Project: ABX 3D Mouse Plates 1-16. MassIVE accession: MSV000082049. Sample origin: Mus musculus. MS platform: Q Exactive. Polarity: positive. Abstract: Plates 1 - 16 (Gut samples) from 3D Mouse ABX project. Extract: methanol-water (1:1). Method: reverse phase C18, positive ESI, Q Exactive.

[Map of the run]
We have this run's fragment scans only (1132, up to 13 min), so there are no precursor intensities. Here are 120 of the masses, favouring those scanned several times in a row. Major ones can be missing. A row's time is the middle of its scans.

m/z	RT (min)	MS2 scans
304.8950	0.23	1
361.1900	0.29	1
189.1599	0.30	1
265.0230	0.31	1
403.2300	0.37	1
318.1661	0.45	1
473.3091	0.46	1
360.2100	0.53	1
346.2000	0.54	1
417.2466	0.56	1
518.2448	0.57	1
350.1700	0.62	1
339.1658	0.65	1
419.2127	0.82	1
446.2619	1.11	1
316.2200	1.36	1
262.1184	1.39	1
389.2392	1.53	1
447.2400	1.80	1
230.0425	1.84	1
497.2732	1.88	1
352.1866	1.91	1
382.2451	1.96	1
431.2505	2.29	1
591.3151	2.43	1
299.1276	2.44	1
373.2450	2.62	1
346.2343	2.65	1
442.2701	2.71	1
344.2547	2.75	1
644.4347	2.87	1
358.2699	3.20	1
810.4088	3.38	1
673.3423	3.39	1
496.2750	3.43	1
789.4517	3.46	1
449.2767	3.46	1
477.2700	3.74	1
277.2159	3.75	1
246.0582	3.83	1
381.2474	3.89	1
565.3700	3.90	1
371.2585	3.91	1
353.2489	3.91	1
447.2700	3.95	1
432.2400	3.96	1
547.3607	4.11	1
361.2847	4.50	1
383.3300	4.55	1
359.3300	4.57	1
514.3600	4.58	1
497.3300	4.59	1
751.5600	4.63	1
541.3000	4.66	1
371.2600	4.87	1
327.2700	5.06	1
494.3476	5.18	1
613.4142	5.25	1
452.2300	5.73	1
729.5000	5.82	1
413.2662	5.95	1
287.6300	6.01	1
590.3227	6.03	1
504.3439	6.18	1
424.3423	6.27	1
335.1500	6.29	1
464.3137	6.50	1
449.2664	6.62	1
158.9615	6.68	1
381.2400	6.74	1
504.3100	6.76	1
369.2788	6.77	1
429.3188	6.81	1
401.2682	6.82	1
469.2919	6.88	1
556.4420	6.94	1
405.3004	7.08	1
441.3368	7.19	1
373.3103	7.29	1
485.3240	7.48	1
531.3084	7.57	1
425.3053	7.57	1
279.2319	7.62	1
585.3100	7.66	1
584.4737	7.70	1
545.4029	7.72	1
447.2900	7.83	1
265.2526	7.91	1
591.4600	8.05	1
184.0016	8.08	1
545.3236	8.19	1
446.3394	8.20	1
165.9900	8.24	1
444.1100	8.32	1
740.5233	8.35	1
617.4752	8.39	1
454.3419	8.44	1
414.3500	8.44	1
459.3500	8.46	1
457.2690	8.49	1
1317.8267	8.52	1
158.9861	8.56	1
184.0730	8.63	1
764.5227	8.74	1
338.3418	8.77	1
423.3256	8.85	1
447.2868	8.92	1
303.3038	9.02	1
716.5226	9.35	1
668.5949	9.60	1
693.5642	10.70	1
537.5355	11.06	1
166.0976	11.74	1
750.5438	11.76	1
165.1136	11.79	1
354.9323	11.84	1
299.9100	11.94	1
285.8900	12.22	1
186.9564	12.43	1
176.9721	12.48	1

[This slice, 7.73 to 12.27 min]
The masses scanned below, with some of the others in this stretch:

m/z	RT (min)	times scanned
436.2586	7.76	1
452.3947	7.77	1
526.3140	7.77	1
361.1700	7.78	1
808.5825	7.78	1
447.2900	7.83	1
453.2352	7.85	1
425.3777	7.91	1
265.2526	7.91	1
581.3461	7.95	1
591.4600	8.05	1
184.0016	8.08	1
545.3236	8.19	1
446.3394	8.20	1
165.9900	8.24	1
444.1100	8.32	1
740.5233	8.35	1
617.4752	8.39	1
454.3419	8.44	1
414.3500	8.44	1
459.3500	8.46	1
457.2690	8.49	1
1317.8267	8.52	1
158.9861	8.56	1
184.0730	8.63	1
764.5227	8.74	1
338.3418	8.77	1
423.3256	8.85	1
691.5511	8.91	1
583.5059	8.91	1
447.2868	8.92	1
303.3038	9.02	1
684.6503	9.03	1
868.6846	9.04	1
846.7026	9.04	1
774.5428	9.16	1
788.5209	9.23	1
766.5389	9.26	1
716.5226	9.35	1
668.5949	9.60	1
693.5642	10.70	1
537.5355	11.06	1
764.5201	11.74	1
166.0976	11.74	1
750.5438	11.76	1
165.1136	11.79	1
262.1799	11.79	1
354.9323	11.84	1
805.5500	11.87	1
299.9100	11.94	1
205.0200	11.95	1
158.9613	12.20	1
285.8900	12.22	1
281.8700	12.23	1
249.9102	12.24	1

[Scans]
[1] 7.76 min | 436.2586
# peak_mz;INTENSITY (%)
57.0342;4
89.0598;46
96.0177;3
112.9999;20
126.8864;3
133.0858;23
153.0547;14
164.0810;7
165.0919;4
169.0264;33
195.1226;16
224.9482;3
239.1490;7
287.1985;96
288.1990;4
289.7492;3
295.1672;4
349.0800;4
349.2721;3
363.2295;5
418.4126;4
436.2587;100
By mass alone: 153.0547 C8H9O3+, 89.0598 C4H9O2+.

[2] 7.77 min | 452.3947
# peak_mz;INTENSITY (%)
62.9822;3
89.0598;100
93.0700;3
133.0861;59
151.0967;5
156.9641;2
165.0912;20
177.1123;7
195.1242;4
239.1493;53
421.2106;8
Ion C24H54NO6+, likely [M+NH4]+ of C24H50O6; structure open. Confidence 0.76.
Possible structures for C24H50O6 [M+NH4]+ (probability): CCCCCCCCCCCCCCOCCOCCOCCOCCOCCO (0.47); none of these (0.53)
Peaks: 239.1493 C10H23O6+; 165.0912 C10H13O2+; 151.0967 C6H15O4+

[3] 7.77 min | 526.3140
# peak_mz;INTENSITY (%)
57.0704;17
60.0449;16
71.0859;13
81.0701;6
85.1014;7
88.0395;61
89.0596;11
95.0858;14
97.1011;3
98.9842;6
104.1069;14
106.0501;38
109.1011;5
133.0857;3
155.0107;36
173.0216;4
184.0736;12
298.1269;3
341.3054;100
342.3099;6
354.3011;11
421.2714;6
Tentatively the lipid LPS 18:0 (C24H48NO9P, [M+H]+). Confidence 0.92.
Peaks: 421.2714 C21H42O6P+; 354.3011 C21H40NO3+; 341.3054 C21H41O3+; 184.0736 C5H15NO4P+; 173.0216 C3H10O6P+; 155.0107 C3H8O5P+; 109.1011 C8H13+; 106.0501 C3H8NO3+; 104.1069 C5H14NO+; 98.9842 H4O4P+; 95.0858 C7H11+; 89.0596 C4H9O2+; 88.0395 C3H6NO2+; 85.1014 C6H13+; 81.0701 C6H9+; 71.0859 C5H11+; 60.0449 C2H6NO+; 57.0704 C4H9+

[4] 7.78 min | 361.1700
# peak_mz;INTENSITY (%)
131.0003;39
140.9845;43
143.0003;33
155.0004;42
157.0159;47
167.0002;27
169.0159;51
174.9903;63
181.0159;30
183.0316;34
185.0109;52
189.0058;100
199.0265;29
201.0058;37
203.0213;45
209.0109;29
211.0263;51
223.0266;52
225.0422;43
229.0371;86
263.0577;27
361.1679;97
Likely nickel adduct ion: NiC17H35O2S+. Confidence 0.69.

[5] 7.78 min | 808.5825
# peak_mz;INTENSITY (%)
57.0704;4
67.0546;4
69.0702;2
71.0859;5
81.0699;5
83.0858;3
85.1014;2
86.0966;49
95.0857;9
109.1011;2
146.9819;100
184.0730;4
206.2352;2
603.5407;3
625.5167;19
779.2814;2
Ion C44H84NNaO8P+, likely [M+Na]+ of C44H84NO8P; structure open. Confidence 0.84. Class: Glycerophospholipids.
Peaks: 146.9819 C2H5NaO4P+; 95.0857 C7H11+; 86.0966 C5H12N+; 81.0699 C6H9+; 71.0859 C5H11+; 57.0704 C4H9+

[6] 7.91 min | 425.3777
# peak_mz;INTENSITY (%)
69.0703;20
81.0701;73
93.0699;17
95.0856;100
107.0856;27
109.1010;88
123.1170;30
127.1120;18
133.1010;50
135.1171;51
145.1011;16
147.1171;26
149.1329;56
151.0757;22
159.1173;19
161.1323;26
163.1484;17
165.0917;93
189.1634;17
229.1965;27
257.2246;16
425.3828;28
Ion formula C30H49O+; adduct and structure open. Confidence 0.99.
Possible structures for C30H48O [M+H]+ (probability): CC(CCC12CCC(CC1)C2)C1CCC2C3CC=C4CC(O)CCC4(C)C3CCC12C (0.06); C#CCCC(C)CCCC(C)C1CCC2C3CC=C4CC(O)CCC4(C)C3CCC12C (0.05); none of these (0.89)
Peaks: 425.3828 C30H49O+ precursor; 189.1634 C14H21+; 163.1484 C12H19+; 161.1323 C12H17+; 159.1173 C12H15+; 149.1329 C11H17+; 147.1171 C11H15+; 145.1011 C11H13+; 135.1171 C10H15+; 133.1010 C10H13+; 127.1120 C8H15O+; 123.1170 C9H15+; 109.1010 C8H13+; 107.0856 C8H11+; 95.0856 C7H11+; 93.0699 C7H9+; 81.0701 C6H9+; 69.0703 C5H9+

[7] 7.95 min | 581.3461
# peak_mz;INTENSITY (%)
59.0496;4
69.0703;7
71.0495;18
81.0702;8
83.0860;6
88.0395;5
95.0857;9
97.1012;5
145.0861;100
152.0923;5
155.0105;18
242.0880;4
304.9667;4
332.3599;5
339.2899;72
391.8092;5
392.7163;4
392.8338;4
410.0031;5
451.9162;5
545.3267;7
Ion C28H54O10P+, likely [M+H]+ of C28H53O10P; structure open. Confidence 0.94. Class: Glycerophospholipids.
Peaks: 545.3267 C28H50O8P+; 339.2899 C21H39O3+; 155.0105 C3H8O5P+; 145.0861 C7H13O3+; 97.1012 C7H13+; 95.0857 C7H11+; 83.0860 C6H11+; 81.0702 C6H9+; 71.0495 C4H7O+; 69.0703 C5H9+

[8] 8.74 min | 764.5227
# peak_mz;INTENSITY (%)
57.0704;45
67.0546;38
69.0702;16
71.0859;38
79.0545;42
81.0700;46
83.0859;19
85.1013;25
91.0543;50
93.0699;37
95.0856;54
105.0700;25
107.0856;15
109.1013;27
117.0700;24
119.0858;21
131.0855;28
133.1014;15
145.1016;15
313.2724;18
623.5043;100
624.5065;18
Fragments are those of a phosphatidylethanolamine. Mass fits PE 38:6, C43H74NO8P, as [M+H]+.
Peaks: 623.5043 C41H67O4+; 145.1016 C11H13+; 133.1014 C10H13+; 131.0855 C10H11+; 119.0858 C9H11+; 117.0700 C9H9+; 109.1013 C8H13+; 107.0856 C8H11+; 105.0700 C8H9+; 95.0856 C7H11+; 93.0699 C7H9+; 91.0543 C7H7+; 85.1013 C6H13+; 83.0859 C6H11+; 81.0700 C6H9+; 79.0545 C6H7+; 71.0859 C5H11+; 69.0702 C5H9+; 67.0546 C5H7+; 57.0704 C4H9+

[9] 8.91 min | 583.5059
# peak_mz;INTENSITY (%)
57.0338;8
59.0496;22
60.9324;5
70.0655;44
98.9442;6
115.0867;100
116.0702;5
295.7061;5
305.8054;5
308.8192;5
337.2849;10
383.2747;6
Ion C34H67N2O5+, likely [M+H]+ of C34H66N2O5; structure open. Confidence 0.98. Class: Carboxylic acids and derivatives.
Possible structures for C34H66N2O5 [M+H]+ (probability): NAOrn 14:0/15:0, CCCCCCCCCCCCCC(=O)OC(CCCCCCC)CCCCCCC(=O)NC(CCCN)C(=O)O (0.11); 5-amino-2-(9-decanoyloxynonadecanoylamino)pentanoic acid, CCCCCCCCCCC(CCCCCCCC(=O)NC(CCCN)C(=O)O)OC(=O)CCCCCCCCC (0.04); 5-amino-2-(9-undecanoyloxyoctadecanoylamino)pentanoic acid, CCCCCCCCCCC(=O)OC(CCCCCCCCC)CCCCCCCC(=O)NC(CCCN)C(=O)O (0.04); none of these (0.81)
Peaks: 337.2849 C20H37N2O2+; 116.0702 C5H10NO2+; 115.0867 C5H11N2O+; 70.0655 C4H8N+; 59.0496 C3H7O+; 57.0338 C3H5O+

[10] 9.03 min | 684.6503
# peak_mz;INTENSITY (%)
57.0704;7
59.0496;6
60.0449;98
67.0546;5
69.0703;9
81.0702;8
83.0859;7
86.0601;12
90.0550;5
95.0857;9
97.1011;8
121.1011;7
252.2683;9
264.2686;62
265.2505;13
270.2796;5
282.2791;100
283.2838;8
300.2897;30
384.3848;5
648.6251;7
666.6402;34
Ion formula C42H86NO5+; adduct and structure open. Confidence 1.00. Class: Sphingolipids.
Peaks: 666.6402 C42H84NO4+; 384.3848 C24H50NO2+; 300.2897 C18H38NO2+; 282.2791 C18H36NO+; 270.2796 C17H36NO+; 264.2686 C18H34N+; 252.2683 C17H34N+; 121.1011 C9H13+; 97.1011 C7H13+; 95.0857 C7H11+; 90.0550 C3H8NO2+; 86.0601 C4H8NO+; 83.0859 C6H11+; 81.0702 C6H9+; 69.0703 C5H9+; 67.0546 C5H7+; 60.0449 C2H6NO+; 59.0496 C3H7O+; 57.0704 C4H9+

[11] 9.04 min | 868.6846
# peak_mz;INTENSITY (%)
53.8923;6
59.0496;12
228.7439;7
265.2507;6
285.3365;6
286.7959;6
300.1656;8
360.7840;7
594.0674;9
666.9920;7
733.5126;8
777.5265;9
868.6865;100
Ion formula C48H95NNaO10+; adduct and structure open. This ion alone may not settle the call.

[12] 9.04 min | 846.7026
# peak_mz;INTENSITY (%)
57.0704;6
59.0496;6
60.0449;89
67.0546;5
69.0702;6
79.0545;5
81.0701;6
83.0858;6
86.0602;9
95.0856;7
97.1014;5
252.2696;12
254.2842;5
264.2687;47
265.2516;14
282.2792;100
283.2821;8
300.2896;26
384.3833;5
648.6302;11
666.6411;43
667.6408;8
Ion C48H96NO10+, likely [M+H]+ of C48H95NO10; structure open. Confidence 0.96.
Peaks: 667.6408 C46H83O2+; 666.6411 C42H84NO4+; 648.6302 C42H82NO3+; 384.3833 C24H50NO2+; 300.2896 C18H38NO2+; 282.2792 C18H36NO+; 264.2687 C18H34N+; 254.2842 C17H36N+; 252.2696 C17H34N+; 97.1014 C7H13+; 95.0856 C7H11+; 86.0602 C4H8NO+; 83.0858 C6H11+; 81.0701 C6H9+; 79.0545 C6H7+; 69.0702 C5H9+; 67.0546 C5H7+; 60.0449 C2H6NO+; 59.0496 C3H7O+; 57.0704 C4H9+

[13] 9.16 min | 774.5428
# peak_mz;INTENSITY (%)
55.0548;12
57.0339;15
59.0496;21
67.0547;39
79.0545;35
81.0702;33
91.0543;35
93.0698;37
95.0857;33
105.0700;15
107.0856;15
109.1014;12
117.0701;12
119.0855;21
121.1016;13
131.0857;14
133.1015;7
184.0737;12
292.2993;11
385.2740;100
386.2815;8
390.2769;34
Ion formula C45H77NO7P+; adduct and structure open. Confidence 0.94. Class: Glycerophospholipids.
Peaks: 390.2769 C20H41NO4P+; 386.2815 C21H41NO3P+; 385.2740 C25H37O3+; 292.2993 C20H38N+; 184.0737 C5H15NO4P+; 133.1015 C10H13+; 131.0857 C10H11+; 121.1016 C9H13+; 119.0855 C9H11+; 117.0701 C9H9+; 109.1014 C8H13+; 107.0856 C8H11+; 105.0700 C8H9+; 95.0857 C7H11+; 93.0698 C7H9+; 91.0543 C7H7+; 81.0702 C6H9+; 79.0545 C6H7+; 67.0547 C5H7+; 59.0496 C3H7O+; 57.0339 C3H5O+; 55.0548 C4H7+

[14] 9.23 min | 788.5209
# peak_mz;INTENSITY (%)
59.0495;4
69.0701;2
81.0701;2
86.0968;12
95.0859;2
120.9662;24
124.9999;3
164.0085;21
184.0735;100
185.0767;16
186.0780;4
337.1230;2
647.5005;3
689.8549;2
The ion is best explained as C45H75NO8P+.
Peaks: 184.0735 C5H15NO4P+; 86.0968 C5H12N+; 59.0495 C3H7O+

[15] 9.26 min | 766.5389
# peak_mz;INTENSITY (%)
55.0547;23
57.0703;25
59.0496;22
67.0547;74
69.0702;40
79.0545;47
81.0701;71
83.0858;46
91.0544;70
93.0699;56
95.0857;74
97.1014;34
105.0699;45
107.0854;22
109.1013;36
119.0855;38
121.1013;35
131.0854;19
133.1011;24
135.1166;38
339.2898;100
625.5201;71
Level 3: PE 38:5 | C43H76NO8P | [M+H]+. Sum composition; the individual chains are not resolved.
Peaks: 625.5201 C41H69O4+; 339.2898 C21H39O3+; 135.1166 C10H15+; 133.1011 C10H13+; 131.0854 C10H11+; 121.1013 C9H13+; 119.0855 C9H11+; 109.1013 C8H13+; 107.0854 C8H11+; 105.0699 C8H9+; 97.1014 C7H13+; 95.0857 C7H11+; 93.0699 C7H9+; 91.0544 C7H7+; 83.0858 C6H11+; 81.0701 C6H9+; 79.0545 C6H7+; 69.0702 C5H9+; 67.0547 C5H7+; 59.0496 C3H7O+; 57.0703 C4H9+; 55.0547 C4H7+

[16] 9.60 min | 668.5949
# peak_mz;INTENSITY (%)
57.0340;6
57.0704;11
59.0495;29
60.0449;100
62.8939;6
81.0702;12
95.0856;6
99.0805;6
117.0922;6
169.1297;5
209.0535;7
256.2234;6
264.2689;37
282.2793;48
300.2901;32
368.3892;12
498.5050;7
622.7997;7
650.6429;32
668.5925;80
By mass alone: 99.0805 C6H11O+, 95.0856 C7H11+, 81.0702 C6H9+, 60.0449 C2H6NO+, 59.0495 C3H7O+, 57.0704 C4H9+, 57.0340 C3H5O+. Tentative formulas, best first: C44H78NO3+ 0.24.

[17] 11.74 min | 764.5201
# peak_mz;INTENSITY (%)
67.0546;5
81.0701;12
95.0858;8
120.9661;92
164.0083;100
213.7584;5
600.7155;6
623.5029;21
Lipid PE 36:3 (C41H76NO8P, [M+Na]+); chains and positions are not fixed. Confidence 0.94.
Peaks: 164.0083 C2H8NNaO4P+; 95.0858 C7H11+; 81.0701 C6H9+; 67.0546 C5H7+

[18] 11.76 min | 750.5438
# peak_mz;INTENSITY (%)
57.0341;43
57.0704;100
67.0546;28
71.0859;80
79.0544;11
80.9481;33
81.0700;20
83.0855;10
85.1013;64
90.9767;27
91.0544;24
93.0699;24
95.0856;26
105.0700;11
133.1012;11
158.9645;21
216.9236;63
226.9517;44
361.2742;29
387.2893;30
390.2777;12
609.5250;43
Ion C43H77NO7P+, likely [M+H]+ of C43H76NO7P; structure open. Confidence 0.83. Class: Glycerophospholipids.
Peaks: 609.5250 C41H69O3+; 390.2777 C20H41NO4P+; 387.2893 C25H39O3+; 361.2742 C23H37O3+; 133.1012 C10H13+; 105.0700 C8H9+; 95.0856 C7H11+; 93.0699 C7H9+; 91.0544 C7H7+; 85.1013 C6H13+; 83.0855 C6H11+; 81.0700 C6H9+; 79.0544 C6H7+; 71.0859 C5H11+; 67.0546 C5H7+; 57.0704 C4H9+; 57.0341 C3H5O+

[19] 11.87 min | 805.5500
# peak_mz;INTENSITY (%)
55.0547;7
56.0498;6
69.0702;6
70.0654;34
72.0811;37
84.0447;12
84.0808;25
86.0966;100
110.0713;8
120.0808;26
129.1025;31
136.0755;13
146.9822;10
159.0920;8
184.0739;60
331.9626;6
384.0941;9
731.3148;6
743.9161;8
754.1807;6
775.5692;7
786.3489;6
By mass alone: 159.0920 C10H11N2+, 129.1025 C6H13N2O+, 120.0808 C8H10N+, 110.0713 C5H8N3+, 86.0966 C5H12N+, 84.0808 C5H10N+, 84.0447 C4H6NO+, 72.0811 C4H10N+, 70.0654 C4H8N+, 69.0702 C5H9+, 56.0498 C3H6N+, 55.0547 C4H7+.

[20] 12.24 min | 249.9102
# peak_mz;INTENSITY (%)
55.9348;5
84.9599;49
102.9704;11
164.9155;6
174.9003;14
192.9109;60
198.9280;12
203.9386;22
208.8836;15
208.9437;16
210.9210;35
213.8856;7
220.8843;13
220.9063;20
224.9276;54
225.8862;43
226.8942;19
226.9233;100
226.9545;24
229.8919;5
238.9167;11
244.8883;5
Reads as inorganic or metal-containing ion. Confidence 0.80.

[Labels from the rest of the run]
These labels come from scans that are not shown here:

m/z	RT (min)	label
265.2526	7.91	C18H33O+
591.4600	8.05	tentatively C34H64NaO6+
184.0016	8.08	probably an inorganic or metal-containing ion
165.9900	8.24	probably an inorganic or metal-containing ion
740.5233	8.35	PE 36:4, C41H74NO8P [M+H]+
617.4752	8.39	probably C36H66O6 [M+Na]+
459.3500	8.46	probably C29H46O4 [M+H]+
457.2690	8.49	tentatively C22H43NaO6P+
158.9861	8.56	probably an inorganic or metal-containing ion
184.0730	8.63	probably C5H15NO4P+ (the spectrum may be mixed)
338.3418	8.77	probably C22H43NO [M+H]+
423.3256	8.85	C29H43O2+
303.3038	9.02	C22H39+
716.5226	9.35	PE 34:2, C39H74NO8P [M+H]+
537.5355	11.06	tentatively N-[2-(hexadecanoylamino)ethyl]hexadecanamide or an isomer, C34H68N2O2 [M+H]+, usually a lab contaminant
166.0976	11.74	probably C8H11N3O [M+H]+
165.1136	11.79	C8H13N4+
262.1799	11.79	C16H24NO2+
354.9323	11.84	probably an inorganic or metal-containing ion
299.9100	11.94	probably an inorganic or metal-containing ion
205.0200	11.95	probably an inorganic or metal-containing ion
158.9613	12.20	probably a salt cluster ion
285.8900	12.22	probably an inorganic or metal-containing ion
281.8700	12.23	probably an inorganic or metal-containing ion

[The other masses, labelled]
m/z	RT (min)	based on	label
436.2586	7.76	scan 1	unknown
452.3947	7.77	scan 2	probably C24H50O6 [M+NH4]+, in a PEG-type series, so probably a contaminant
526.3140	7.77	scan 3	tentatively LPS 18:0, C24H48NO9P [M+H]+
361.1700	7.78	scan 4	probably a nickel adduct ion
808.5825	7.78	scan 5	probably C44H84NO8P [M+Na]+
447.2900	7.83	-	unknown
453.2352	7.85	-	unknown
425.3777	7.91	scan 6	C30H49O+
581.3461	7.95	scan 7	probably C28H53O10P [M+H]+
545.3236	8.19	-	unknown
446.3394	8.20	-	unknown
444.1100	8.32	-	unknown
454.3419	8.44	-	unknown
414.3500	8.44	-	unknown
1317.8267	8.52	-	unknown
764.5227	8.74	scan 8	PE 38:6, C43H74NO8P [M+H]+
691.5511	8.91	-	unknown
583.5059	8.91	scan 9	probably C34H66N2O5 [M+H]+
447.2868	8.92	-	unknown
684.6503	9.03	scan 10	C42H86NO5+
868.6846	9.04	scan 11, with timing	probably [M+Na]+ of the molecule that gives 846.7026 (C48H95NO10)
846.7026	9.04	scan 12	probably C48H95NO10 [M+H]+
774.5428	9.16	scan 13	C45H77NO7P+
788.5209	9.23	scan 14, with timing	C45H75NO8P+, though it may just be [M+Na]+ of the molecule that gives 766.5389 (PE 38:5)
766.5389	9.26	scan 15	PE 38:5, C43H76NO8P [M+H]+
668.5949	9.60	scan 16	unknown
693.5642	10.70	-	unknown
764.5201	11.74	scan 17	PE 36:3, C41H76NO8P [M+Na]+
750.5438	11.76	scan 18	probably C43H76NO7P [M+H]+
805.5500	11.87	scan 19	unknown
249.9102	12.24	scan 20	probably an inorganic or metal-containing ion

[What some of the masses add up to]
- At 9.04 min, 2 masses probably come from one molecule, C48H95NO10: 846.7026 [M+H]+ and 868.6846 [M+Na]+.